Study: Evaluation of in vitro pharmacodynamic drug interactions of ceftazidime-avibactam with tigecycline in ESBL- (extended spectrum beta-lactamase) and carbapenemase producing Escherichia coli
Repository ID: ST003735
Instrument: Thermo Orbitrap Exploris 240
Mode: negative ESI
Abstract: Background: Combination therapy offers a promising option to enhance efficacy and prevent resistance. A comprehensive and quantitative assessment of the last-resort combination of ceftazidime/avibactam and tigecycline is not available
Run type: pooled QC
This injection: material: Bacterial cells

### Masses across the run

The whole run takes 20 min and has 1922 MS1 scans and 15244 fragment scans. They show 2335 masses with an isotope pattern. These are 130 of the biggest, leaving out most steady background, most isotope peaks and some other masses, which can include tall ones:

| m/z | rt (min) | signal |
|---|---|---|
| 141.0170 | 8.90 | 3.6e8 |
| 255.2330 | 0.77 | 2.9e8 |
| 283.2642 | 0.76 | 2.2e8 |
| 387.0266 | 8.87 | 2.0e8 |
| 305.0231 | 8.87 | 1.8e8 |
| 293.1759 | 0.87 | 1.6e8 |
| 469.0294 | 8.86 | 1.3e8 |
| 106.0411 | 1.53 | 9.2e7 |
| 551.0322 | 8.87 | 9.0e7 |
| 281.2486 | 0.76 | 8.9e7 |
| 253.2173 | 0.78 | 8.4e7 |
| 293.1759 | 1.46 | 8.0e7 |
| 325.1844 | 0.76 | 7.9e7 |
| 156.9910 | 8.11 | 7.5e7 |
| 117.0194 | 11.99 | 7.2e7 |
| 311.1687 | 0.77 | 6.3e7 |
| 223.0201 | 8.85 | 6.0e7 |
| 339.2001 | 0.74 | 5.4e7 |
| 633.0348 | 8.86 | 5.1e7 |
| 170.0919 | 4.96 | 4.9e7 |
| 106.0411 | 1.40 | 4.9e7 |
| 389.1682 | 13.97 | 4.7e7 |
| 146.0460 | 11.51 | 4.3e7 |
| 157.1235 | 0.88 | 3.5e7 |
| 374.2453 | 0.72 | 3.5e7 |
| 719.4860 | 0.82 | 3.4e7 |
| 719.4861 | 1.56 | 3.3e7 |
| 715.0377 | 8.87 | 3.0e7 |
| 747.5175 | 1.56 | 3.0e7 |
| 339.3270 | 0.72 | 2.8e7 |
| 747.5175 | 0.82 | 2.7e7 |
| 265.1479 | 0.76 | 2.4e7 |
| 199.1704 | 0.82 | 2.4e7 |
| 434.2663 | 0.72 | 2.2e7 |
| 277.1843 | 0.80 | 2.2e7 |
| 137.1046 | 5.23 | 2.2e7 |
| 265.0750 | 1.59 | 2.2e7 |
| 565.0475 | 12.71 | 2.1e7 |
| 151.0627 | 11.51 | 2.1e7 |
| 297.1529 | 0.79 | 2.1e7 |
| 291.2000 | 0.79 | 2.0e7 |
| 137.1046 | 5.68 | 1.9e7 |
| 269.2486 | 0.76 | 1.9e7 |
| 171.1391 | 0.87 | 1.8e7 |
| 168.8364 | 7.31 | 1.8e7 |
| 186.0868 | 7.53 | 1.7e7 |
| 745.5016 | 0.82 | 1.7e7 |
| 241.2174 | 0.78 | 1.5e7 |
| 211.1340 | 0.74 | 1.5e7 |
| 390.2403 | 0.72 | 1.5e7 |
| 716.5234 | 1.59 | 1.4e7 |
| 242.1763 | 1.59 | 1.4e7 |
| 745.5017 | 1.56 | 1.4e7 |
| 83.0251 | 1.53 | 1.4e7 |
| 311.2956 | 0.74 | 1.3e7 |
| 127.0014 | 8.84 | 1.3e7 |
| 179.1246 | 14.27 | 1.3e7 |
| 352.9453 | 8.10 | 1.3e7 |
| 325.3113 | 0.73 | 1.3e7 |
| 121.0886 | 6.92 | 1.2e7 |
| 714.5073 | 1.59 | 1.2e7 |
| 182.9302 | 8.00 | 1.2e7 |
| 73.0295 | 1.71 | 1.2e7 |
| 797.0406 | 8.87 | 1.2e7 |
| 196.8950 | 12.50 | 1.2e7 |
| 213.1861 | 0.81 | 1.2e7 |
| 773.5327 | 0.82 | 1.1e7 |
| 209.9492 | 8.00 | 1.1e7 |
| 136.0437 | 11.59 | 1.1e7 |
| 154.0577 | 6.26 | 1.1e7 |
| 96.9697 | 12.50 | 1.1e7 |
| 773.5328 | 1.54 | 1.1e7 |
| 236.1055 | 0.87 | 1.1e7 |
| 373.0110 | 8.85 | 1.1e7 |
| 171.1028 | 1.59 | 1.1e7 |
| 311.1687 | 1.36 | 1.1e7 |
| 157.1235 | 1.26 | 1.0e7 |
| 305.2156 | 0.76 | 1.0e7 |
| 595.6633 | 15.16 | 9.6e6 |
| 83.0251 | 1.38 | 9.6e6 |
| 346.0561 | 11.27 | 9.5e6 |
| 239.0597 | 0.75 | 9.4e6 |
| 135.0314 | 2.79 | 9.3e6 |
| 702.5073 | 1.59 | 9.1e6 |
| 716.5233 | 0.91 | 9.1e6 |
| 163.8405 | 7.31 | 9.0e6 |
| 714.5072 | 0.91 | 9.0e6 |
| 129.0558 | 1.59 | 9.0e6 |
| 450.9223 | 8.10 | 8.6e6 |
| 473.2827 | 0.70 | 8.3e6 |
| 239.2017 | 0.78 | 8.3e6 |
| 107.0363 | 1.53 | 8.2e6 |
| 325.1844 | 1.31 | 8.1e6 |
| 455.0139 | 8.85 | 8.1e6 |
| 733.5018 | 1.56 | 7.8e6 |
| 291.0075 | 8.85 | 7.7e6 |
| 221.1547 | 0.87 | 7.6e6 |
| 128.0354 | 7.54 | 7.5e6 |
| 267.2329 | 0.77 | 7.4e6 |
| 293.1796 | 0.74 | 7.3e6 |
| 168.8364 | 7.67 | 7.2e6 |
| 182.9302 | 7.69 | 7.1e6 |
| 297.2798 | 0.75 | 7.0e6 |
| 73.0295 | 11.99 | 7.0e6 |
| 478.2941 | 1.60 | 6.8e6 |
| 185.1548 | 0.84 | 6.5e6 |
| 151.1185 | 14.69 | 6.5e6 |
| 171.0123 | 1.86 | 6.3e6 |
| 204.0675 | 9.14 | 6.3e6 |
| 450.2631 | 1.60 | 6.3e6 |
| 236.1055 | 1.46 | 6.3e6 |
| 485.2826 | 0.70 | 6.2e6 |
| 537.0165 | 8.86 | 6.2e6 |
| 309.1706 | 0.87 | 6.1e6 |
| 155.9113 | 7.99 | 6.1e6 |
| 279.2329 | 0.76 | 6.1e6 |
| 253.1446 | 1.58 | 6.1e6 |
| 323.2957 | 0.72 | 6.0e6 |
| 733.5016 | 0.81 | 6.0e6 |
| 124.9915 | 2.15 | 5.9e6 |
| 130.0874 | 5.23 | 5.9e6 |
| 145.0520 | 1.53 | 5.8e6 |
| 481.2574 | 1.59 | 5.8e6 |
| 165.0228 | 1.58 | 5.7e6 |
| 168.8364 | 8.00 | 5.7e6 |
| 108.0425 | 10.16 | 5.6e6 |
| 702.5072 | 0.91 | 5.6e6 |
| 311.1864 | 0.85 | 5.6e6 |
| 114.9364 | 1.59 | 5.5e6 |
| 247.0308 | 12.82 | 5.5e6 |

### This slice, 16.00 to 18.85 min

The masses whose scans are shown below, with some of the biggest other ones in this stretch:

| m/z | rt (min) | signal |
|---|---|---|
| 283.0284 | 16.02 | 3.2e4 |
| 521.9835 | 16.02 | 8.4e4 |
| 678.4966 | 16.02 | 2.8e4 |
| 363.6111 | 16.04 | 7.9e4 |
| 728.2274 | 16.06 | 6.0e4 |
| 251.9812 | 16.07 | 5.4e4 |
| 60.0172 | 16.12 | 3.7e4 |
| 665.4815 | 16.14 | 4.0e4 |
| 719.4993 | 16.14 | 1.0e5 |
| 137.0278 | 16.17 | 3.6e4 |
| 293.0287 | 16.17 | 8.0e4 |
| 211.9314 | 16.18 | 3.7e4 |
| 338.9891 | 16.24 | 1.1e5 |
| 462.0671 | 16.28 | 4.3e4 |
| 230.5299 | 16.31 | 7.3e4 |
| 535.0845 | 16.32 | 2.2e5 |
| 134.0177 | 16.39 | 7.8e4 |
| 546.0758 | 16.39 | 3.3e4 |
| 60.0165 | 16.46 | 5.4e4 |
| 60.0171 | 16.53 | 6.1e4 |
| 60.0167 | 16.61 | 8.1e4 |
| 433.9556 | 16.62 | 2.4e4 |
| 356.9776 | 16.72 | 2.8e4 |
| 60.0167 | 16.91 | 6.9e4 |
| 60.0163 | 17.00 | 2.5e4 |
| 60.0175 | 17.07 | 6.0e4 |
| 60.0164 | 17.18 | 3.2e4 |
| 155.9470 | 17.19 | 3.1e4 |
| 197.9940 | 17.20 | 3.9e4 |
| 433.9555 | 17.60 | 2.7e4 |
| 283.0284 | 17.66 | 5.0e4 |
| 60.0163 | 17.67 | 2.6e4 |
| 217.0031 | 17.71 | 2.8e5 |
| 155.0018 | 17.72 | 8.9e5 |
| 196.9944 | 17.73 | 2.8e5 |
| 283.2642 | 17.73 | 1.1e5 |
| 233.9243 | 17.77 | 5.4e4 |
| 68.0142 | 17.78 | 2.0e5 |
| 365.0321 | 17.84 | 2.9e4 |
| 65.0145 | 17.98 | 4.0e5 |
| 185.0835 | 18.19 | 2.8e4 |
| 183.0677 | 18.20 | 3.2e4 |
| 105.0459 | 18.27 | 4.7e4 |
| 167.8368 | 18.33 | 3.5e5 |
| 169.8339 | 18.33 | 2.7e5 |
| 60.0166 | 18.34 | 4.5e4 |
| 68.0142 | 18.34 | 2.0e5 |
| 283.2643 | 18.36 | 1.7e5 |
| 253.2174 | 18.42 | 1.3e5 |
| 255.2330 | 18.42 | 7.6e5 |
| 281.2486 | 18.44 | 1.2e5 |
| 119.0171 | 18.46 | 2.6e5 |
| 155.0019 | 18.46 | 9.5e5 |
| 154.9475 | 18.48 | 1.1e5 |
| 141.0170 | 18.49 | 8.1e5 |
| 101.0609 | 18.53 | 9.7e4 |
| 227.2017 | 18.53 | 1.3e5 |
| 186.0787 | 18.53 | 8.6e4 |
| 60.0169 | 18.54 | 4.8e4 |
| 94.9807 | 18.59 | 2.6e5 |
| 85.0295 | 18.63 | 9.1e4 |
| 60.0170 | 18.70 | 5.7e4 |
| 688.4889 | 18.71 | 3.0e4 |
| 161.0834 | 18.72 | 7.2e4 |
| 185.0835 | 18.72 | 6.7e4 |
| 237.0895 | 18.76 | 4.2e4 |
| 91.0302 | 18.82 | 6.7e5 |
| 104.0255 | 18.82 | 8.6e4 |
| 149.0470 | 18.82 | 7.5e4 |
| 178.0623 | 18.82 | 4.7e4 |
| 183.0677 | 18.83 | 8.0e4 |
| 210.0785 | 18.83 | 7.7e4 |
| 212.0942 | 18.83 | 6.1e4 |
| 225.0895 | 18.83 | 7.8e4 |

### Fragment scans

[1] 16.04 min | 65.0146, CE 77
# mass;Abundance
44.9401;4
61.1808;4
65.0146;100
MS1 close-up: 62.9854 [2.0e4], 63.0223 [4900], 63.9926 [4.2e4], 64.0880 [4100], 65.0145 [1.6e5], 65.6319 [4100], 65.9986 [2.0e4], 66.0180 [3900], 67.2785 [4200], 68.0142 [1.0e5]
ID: Composition C3HN2-; not identified further. This scan alone may not settle the call.

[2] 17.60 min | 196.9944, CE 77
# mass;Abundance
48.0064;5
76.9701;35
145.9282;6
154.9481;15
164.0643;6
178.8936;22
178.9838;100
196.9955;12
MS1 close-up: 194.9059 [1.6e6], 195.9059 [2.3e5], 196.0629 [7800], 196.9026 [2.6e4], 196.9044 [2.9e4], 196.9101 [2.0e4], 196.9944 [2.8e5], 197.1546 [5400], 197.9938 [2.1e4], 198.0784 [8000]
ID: Likely inorganic or metal-containing ion. Estimated probability 0.80.

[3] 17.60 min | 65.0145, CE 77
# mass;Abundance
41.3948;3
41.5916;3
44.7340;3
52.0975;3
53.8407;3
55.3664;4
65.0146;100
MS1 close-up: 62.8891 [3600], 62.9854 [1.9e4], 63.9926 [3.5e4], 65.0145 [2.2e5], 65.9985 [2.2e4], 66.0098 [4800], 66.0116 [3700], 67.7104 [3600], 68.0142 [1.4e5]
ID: Tentative composition C3HN2-. This scan alone may not settle the call.

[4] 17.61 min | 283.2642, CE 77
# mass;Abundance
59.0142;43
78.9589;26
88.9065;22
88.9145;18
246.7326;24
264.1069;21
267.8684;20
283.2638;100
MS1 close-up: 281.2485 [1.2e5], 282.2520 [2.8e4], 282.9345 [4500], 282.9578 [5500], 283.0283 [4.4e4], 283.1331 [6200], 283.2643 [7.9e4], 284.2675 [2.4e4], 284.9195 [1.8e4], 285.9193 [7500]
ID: C18H35O2-; most likely C18H36O2 as [M-H]-. No structure assigned.

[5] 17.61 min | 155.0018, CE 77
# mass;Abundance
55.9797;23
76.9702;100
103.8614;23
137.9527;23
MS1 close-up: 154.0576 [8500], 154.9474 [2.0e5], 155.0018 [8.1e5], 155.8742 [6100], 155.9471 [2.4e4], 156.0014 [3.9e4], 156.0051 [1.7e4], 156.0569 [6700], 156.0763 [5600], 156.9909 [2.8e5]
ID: Tentative composition C3H7O5S-. Estimated probability 0.62.
Assigned peaks:
- 76.9702 CHO2S- (C2H6O3 lost)
Structure candidates for C3H8O5S [M-H]-, most likely first:
- methyl 2,2-dihydroxyethanesulfonate, COS(=O)(=O)CC(O)O (0.13)
- other (0.87)

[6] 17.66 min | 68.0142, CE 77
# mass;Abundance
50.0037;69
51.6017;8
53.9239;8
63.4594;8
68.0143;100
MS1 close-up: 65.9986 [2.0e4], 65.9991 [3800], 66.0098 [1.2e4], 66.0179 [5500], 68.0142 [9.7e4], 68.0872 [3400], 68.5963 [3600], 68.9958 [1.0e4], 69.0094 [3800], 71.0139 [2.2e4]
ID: C3H2NO-; most likely C3H3NO as [M-H]-. No structure assigned. Estimated probability 0.90.
Assigned peaks:
- 50.0037 C3N- (H2O lost)
- 68.0143 C3H2NO- precursor

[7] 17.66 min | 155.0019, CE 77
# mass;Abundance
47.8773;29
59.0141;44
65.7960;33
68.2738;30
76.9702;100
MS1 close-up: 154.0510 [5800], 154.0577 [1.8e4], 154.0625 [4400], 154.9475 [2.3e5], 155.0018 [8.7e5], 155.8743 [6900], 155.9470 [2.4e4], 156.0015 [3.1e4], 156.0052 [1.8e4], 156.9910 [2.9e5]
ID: Tentative composition C3H7O5S-. Estimated probability 0.72.
Assigned peaks:
- 59.0141 C2H3O2- (CH4O3S lost)
- 76.9702 CHO2S- (C2H6O3 lost)
Structure candidates, most likely first:
- LLQ, O=S(=O)(O)CC(O)CO as [M-H]- (0.06)
- methyl hydroxymethanesulfinate, COS(=O)CO as [M+HCOO]- (0.04)
- 1,2,3-trihydroxypropane-1-sulfinic acid, O=S(O)C(O)C(O)CO as [M-H]- (0.04)
- other (0.86)

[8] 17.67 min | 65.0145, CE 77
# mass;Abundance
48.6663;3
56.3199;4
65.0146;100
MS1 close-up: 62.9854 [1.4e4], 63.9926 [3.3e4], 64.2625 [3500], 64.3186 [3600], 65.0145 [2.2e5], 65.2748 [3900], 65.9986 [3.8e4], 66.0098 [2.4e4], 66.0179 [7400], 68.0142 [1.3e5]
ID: Tentative composition C3HN2-. This scan alone may not settle the call.

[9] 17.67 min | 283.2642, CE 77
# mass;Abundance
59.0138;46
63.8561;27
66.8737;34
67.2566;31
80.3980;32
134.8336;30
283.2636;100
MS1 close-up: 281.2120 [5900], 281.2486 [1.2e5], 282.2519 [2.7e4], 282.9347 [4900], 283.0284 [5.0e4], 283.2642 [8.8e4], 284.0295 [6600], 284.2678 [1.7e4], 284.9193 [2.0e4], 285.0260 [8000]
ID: Composition C18H35O2-; not identified further. This scan alone may not settle the call. Some main peaks are unassigned, so the spectrum may be mixed.

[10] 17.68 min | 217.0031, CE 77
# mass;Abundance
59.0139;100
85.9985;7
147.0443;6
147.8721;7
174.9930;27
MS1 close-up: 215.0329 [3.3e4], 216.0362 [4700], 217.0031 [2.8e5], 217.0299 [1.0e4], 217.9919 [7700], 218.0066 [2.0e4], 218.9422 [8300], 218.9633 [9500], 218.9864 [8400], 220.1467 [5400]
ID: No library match. Candidate ion formulas, none certain: C4H11O6P2- 0.17. Precursor loses C2H2O to 174.9930.

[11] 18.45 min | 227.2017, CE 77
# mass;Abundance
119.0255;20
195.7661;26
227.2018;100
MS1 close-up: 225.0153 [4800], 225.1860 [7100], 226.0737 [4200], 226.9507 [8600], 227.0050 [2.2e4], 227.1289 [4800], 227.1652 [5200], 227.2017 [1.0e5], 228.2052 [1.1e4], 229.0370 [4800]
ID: Composition C14H27O2-; not identified further. This scan alone may not settle the call.

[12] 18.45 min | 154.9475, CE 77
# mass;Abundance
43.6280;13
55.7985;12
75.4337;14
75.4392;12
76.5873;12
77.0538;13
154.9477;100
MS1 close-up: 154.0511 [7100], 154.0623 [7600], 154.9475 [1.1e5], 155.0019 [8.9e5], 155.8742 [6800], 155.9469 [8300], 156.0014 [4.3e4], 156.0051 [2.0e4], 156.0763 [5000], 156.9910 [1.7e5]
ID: Tentative composition C2H3O4S2-. This scan alone may not settle the call. The spectrum may be mixed.

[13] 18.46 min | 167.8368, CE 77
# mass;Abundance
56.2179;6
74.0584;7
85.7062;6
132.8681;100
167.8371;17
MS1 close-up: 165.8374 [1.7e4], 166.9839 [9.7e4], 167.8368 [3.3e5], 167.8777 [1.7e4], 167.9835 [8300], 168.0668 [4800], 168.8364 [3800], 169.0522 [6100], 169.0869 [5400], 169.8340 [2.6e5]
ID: Likely inorganic or metal-containing ion. This scan alone may not settle the call. Estimated probability 0.77.

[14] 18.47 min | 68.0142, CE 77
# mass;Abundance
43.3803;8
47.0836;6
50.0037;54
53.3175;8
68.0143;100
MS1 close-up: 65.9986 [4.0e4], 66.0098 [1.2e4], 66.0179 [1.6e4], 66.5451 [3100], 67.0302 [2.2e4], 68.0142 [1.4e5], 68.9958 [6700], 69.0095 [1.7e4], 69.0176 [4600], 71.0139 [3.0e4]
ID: C3H2NO-; most likely C3H3NO as [M-H]-. No structure assigned. This scan alone may not settle the call. Estimated probability 0.83.
Assigned peaks:
- 50.0037 C3N- (H2O lost)
- 68.0143 C3H2NO- precursor

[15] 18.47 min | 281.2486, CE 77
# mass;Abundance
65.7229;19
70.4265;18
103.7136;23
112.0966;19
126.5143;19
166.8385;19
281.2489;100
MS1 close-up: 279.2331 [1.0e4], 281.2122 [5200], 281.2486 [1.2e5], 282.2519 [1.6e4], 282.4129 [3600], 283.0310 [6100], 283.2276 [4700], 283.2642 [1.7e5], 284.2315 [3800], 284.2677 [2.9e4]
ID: Tentative composition C18H33O2-. This scan alone may not settle the call. Some main peaks are unassigned, so the spectrum may be mixed.

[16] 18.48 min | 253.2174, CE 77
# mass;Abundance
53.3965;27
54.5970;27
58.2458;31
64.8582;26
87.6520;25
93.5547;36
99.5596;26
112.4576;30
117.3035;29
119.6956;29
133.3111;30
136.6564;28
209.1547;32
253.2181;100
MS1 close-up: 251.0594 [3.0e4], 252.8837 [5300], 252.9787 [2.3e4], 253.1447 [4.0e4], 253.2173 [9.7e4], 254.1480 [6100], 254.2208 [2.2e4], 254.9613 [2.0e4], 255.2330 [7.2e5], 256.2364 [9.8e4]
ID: Composition C16H29O2-; not identified further. This scan alone may not settle the call. Some main peaks are unassigned, so the spectrum may be mixed.

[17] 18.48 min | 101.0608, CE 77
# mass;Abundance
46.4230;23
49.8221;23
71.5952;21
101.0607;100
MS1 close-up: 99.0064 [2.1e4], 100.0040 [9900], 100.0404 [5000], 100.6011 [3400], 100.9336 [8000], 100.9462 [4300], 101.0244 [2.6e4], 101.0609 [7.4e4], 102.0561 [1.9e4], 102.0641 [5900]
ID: Composition C5H9O2-; not identified further. This scan alone may not settle the call.

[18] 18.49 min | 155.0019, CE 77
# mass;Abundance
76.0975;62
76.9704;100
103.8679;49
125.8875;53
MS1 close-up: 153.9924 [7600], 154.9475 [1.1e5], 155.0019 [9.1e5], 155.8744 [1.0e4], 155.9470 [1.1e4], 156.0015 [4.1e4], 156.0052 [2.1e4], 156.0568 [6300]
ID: Tentative composition C3H7O5S-.

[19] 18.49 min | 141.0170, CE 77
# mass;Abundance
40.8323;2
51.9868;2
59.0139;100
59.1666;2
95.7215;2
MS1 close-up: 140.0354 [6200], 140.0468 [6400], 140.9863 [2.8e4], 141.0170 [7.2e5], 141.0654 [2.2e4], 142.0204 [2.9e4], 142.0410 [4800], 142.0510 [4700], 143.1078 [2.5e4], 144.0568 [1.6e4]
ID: Tentative composition C4H6NaO4-. This ion alone may not settle the call. Estimated probability 0.72.
Assigned peaks:
- 59.0139 C2H3O2- (C2H3NaO2 lost)

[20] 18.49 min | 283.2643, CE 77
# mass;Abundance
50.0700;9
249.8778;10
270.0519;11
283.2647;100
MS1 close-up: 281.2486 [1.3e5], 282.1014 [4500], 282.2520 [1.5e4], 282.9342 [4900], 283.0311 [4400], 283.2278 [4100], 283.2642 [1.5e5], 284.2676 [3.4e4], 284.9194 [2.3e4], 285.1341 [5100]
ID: Composition C18H35O2-; not identified further.

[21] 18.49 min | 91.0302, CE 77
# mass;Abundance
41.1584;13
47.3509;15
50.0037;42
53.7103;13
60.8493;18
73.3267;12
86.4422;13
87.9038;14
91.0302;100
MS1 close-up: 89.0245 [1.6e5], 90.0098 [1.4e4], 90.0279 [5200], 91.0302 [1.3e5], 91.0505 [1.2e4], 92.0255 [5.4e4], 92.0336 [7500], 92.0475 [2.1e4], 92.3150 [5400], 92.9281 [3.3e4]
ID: Composition C5H3N2-; not identified further. This scan alone may not settle the call.

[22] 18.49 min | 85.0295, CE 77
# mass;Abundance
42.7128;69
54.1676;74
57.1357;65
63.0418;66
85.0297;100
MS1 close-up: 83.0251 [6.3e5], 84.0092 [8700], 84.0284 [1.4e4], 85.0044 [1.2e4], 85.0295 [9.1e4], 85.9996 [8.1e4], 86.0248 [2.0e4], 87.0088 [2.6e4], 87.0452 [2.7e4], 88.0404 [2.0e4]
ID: Tentative composition C4H5O2-. This scan alone may not settle the call. Some main peaks are unassigned, so the spectrum may be mixed.

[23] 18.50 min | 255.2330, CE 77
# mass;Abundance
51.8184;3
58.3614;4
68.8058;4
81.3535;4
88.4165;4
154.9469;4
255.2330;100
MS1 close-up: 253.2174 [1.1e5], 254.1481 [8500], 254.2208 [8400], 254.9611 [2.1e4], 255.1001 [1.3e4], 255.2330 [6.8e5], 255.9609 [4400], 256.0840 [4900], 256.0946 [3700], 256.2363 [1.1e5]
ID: Composition C16H31O2-; not identified further. This scan alone may not settle the call.

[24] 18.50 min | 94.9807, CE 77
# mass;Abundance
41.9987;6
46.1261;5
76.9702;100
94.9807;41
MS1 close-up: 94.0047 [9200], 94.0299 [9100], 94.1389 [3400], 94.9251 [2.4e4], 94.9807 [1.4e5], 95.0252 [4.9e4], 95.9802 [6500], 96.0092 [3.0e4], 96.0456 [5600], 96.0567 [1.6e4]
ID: Composition CH3O3S-; not identified further. This scan alone may not settle the call. Estimated probability 0.94.
Assigned peaks:
- 76.9702 CHO2S- (H2O lost)
- 94.9807 CH3O3S- precursor
Structure candidates for CH4O3S [M-H]-, most likely first:
- Methanesulfonic acid, CS(=O)(=O)O (0.23)
- C=S(=O)(O)O (0.04)
- other (0.73)

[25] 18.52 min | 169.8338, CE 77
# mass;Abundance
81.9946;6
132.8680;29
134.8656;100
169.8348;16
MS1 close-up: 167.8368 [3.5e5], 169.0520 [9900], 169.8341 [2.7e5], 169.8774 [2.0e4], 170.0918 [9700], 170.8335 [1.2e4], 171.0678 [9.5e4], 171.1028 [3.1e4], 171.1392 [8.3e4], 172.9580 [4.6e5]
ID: Likely inorganic or metal-containing ion. This scan alone may not settle the call. Estimated probability 0.78.

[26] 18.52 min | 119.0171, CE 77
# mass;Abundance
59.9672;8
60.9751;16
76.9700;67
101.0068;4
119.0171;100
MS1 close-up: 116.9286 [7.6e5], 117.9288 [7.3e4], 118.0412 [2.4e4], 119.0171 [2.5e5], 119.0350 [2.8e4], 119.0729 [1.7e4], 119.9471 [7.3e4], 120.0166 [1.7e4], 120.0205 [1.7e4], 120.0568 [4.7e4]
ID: Tentative composition C4H7O2S-. Estimated probability 0.51. Class: Sulfonyls.
Assigned peaks:
- 60.9751 CHOS- (C3H6O lost)
- 76.9700 CHO2S- (C3H6 lost)
- 101.0068 C4H5OS- (H2O lost)
- 119.0171 C4H7O2S- precursor

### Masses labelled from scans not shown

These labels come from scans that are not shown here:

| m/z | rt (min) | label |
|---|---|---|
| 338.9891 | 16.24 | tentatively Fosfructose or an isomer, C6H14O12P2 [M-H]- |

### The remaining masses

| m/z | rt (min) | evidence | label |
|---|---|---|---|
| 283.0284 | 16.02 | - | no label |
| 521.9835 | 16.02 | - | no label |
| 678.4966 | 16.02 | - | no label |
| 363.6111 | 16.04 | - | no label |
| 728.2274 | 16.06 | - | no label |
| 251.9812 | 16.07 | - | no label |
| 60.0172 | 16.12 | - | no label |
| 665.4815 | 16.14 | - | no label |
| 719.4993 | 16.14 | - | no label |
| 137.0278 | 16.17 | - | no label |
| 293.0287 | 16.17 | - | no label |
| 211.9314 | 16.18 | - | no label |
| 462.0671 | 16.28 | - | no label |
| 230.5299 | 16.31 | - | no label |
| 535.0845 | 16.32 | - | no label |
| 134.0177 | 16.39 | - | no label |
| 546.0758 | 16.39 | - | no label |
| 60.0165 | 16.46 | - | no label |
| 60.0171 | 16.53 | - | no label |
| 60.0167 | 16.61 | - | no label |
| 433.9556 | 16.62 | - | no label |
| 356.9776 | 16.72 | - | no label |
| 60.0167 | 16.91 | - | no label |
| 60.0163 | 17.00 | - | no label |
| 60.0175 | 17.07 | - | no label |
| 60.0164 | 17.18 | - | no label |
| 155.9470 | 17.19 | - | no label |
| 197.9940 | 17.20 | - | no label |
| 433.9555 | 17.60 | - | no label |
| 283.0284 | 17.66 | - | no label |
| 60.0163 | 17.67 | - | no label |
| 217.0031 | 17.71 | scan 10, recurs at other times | no label (perhaps background, or a peak's tail) |
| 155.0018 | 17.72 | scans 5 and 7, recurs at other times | tentatively C3H7O5S- (perhaps background, or a peak's tail) |
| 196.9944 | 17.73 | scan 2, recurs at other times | probably an inorganic or metal-containing ion (perhaps background, or a peak's tail) |
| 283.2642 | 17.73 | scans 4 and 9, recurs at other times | probably C18H36O2 [M-H]- (perhaps background, or a peak's tail) |
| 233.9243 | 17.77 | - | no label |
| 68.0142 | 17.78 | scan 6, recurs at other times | probably C3H3NO [M-H]- (perhaps background, or a peak's tail) |
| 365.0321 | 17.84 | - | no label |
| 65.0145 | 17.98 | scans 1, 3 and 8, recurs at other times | probably C3HN2- (perhaps background, or a peak's tail) |
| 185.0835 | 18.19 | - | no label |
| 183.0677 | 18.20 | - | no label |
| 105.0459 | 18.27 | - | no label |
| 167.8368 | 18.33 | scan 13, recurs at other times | probably an inorganic or metal-containing ion (perhaps background, or a peak's tail) |
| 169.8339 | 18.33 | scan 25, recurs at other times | probably an inorganic or metal-containing ion (perhaps background, or a peak's tail) |
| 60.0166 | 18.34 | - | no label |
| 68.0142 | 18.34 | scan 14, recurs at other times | probably C3H3NO [M-H]- (perhaps background, or a peak's tail) |
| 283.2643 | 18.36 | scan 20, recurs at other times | probably C18H35O2- (perhaps background, or a peak's tail) |
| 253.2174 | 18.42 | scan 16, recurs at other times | probably C16H29O2- (the spectrum may be mixed) (perhaps background, or a peak's tail) |
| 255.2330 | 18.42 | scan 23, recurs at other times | probably C16H31O2- (perhaps background, or a peak's tail) |
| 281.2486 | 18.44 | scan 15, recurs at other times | tentatively C18H33O2- (the spectrum may be mixed) (perhaps background, or a peak's tail) |
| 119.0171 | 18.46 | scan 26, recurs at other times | tentatively C4H7O2S- (perhaps background, or a peak's tail) |
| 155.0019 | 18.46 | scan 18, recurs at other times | tentatively C3H7O5S- (perhaps background, or a peak's tail) |
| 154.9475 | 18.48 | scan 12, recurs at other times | tentatively C2H3O4S2- (the spectrum may be mixed) (perhaps background, or a peak's tail) |
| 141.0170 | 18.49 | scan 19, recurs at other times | tentatively C4H6NaO4- (perhaps background, or a peak's tail) |
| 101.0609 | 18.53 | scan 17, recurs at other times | probably C5H9O2- (perhaps background, or a peak's tail) |
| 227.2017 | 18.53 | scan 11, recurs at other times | probably C14H27O2- (perhaps background, or a peak's tail) |
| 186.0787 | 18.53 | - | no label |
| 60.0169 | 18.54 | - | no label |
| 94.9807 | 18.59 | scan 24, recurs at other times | probably CH3O3S- (perhaps background, or a peak's tail) |
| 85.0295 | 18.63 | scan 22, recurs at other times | tentatively C4H5O2- (the spectrum may be mixed) (perhaps background, or a peak's tail) |
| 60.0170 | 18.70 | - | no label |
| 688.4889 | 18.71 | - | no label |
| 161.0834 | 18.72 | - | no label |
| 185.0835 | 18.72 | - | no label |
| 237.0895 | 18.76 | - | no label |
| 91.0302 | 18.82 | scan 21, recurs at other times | probably C5H3N2- (perhaps background, or a peak's tail) |
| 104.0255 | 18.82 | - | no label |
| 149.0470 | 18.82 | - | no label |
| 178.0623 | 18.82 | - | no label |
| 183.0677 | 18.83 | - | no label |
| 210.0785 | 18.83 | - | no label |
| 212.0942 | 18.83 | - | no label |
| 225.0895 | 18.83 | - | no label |